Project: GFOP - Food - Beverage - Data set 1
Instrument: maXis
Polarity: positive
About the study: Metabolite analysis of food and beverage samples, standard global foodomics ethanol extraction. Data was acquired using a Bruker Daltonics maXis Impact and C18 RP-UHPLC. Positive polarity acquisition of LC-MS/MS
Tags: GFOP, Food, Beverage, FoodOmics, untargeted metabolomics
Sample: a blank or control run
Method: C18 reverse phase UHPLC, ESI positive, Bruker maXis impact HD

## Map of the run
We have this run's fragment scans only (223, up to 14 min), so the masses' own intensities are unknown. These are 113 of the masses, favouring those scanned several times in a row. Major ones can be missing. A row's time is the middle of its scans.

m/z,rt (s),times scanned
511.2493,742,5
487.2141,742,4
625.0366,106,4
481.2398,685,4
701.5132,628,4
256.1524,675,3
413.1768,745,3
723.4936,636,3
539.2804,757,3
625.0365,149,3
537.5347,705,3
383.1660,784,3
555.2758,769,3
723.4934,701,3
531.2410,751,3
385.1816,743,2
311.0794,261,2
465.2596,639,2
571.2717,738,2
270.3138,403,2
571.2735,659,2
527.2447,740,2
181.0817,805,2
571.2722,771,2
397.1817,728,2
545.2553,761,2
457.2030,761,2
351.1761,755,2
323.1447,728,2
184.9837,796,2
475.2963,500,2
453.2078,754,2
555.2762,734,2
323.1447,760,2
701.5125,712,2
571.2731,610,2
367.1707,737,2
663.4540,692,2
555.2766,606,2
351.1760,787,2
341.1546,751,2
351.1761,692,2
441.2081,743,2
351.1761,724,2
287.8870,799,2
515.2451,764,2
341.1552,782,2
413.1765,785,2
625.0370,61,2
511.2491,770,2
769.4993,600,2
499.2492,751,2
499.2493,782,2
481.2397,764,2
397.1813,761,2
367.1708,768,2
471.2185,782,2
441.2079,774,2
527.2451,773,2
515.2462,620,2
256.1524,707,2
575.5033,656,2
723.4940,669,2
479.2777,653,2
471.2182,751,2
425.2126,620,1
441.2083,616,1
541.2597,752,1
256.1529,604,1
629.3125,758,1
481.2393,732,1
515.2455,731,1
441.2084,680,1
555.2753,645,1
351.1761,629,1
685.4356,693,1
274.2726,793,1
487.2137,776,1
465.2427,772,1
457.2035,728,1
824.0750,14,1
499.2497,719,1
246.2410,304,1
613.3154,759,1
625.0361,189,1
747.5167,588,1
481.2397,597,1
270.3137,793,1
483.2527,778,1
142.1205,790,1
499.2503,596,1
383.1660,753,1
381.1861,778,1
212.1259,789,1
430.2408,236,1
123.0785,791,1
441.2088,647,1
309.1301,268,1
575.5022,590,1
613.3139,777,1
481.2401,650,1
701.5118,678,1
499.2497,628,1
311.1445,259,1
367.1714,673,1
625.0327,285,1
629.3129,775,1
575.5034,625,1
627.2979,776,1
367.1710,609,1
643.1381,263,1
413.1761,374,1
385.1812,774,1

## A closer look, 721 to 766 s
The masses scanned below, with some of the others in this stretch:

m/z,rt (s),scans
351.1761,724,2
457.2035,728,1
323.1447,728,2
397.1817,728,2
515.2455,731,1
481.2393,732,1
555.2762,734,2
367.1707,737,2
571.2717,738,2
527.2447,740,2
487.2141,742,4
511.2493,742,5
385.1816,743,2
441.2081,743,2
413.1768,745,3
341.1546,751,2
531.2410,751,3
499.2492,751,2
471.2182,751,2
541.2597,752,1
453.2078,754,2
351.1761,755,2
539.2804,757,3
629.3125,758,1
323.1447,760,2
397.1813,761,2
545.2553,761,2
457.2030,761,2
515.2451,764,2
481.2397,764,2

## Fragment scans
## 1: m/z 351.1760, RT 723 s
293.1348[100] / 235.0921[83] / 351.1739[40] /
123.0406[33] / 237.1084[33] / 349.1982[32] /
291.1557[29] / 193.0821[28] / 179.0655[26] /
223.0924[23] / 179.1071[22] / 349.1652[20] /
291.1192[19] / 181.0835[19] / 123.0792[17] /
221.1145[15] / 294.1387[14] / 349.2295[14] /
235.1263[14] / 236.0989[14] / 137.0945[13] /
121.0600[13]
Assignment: Best ion formula, uncertain: C17H28NaO6+. This scan alone may not settle the call.

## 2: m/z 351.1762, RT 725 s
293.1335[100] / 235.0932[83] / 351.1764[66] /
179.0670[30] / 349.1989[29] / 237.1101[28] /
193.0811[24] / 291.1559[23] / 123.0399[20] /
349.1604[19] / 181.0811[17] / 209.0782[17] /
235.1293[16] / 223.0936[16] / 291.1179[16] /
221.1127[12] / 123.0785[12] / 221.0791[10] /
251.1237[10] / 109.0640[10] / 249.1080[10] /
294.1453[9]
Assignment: Likely formula C17H28O6 ([M+Na]+, ion C17H28NaO6+).

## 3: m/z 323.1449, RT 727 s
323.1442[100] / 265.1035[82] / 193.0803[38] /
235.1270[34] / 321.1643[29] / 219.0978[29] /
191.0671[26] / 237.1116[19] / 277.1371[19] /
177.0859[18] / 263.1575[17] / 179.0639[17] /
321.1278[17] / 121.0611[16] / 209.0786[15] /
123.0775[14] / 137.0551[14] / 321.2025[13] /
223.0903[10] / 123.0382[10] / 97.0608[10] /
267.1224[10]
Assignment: Best ion formula, uncertain: C15H24NaO6+. This scan alone may not settle the call.

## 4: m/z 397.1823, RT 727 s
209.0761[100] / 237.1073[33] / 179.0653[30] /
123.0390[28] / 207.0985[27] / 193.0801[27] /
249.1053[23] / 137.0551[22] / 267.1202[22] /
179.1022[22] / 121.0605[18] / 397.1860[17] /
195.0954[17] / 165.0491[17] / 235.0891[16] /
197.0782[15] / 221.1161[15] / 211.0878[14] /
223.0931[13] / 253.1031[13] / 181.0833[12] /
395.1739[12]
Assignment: Best ion formula, uncertain: C18H30NaO8+. This scan alone may not settle the call. Some main peaks are unassigned, so the spectrum may be mixed.

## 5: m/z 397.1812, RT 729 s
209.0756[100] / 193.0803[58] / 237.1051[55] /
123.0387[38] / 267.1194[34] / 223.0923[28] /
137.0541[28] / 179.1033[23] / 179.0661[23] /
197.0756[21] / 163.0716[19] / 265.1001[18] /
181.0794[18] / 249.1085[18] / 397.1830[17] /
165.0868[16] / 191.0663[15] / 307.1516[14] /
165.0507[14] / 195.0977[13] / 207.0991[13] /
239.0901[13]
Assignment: Best ion formula, uncertain: C18H30NaO8+. This scan alone may not settle the call. Some main peaks are unassigned, so the spectrum may be mixed.

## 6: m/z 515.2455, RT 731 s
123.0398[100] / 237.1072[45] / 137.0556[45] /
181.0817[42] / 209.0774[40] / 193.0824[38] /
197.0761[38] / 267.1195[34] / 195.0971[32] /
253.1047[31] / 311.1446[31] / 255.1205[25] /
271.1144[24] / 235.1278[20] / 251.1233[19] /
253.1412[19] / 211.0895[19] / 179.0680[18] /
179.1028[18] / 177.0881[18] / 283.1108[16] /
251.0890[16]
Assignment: Best ion formula, uncertain: C21H35N6O9+. This spectrum alone may not be enough to confirm it.
Annotated peaks:
  253.1412 = C10H17N6O2+

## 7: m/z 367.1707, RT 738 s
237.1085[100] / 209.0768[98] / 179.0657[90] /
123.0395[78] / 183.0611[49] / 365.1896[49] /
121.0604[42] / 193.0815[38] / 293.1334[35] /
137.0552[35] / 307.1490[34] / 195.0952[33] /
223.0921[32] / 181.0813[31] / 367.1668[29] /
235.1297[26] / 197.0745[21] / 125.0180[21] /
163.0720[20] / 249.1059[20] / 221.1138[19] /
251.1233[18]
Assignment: Losses from the precursor: C2H4O2 to 307.1490.

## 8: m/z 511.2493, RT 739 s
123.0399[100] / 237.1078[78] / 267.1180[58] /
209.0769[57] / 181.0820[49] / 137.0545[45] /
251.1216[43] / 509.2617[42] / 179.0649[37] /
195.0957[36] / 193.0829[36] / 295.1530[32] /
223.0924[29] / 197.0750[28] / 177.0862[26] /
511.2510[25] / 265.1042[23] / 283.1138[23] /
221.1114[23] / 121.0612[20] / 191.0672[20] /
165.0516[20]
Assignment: Best ion formula, uncertain: C22H35N6O8+. This spectrum alone may not be enough to confirm it.

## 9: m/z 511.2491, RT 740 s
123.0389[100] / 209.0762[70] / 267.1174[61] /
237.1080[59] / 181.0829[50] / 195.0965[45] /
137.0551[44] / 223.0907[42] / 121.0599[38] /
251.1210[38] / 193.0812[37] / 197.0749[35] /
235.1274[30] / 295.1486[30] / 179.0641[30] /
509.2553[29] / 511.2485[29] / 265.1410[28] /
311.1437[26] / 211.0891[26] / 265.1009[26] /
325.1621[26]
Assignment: Best ion formula, uncertain: C22H35N6O8+. This spectrum alone may not be enough to confirm it.

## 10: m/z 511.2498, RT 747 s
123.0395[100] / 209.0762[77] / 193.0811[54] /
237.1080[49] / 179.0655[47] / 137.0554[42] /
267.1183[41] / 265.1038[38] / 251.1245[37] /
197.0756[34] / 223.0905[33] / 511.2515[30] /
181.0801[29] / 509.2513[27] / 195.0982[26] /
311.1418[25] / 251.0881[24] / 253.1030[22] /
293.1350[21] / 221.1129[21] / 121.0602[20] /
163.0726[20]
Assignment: Best ion formula, uncertain: C22H35N6O8+. This spectrum alone may not be enough to confirm it.
Chance of each structure for C22H34N6O8 [M+H]+:
  45% CC(NC(=O)C1CCCN1C(=O)CNC(=O)C1CC(O)CN1C(=O)C1CCCN1C(=O)CN)C(=O)O
  55% other

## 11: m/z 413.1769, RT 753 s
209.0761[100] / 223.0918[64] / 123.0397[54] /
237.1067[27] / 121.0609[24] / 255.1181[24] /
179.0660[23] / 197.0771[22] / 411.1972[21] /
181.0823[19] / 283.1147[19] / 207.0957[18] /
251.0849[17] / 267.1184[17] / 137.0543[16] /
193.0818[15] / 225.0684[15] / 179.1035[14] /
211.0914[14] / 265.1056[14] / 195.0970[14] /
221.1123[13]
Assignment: Not annotated.

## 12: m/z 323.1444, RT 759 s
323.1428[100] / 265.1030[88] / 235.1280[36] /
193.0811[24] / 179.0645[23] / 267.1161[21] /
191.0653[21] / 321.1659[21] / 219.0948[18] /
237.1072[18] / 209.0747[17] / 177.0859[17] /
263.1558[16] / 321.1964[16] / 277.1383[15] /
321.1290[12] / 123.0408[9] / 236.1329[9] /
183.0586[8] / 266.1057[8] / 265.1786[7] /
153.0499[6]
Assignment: Losses from the precursor: CH2O2 to 277.1383.

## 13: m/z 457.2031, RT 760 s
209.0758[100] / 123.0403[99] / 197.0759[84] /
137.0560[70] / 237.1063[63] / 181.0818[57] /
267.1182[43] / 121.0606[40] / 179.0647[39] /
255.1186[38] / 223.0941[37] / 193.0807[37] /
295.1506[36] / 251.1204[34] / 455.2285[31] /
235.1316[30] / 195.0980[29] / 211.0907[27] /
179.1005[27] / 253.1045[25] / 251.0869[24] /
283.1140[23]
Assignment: Not annotated.

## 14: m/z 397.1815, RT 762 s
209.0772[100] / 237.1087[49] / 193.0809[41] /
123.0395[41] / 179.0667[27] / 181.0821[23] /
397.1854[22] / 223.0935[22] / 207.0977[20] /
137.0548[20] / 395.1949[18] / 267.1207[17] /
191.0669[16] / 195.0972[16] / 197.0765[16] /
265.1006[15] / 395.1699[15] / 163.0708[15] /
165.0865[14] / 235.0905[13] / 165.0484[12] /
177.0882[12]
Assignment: Best ion formula, uncertain: C18H30NaO8+. This scan alone may not settle the call.

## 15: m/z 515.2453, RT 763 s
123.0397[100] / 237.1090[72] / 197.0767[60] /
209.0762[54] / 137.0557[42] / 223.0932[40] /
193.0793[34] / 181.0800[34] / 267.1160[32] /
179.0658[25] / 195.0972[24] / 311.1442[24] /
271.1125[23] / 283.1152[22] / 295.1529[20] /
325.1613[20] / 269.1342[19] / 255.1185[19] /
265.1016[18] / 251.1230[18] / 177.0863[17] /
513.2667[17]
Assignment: Best ion formula, uncertain: C21H35N6O9+. This spectrum alone may not be enough to confirm it.

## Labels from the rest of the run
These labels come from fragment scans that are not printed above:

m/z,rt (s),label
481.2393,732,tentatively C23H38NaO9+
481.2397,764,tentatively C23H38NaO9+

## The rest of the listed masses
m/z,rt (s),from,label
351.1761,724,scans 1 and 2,probably C17H28O6 [M+Na]+
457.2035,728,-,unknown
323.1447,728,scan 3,tentatively C15H24NaO6+
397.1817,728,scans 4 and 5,tentatively C18H30NaO8+ (the spectrum may be mixed)
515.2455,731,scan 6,tentatively C21H35N6O9+
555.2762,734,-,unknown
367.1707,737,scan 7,unknown
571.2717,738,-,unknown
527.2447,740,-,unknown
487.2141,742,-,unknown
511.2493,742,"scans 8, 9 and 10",tentatively C22H35N6O8+
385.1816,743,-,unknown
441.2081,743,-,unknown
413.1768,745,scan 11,unknown
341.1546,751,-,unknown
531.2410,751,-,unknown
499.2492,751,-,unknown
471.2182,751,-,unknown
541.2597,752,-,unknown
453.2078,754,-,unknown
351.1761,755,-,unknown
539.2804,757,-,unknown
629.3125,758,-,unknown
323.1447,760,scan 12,unknown
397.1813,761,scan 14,tentatively C18H30NaO8+
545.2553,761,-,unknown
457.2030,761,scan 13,unknown
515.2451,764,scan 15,tentatively C21H35N6O9+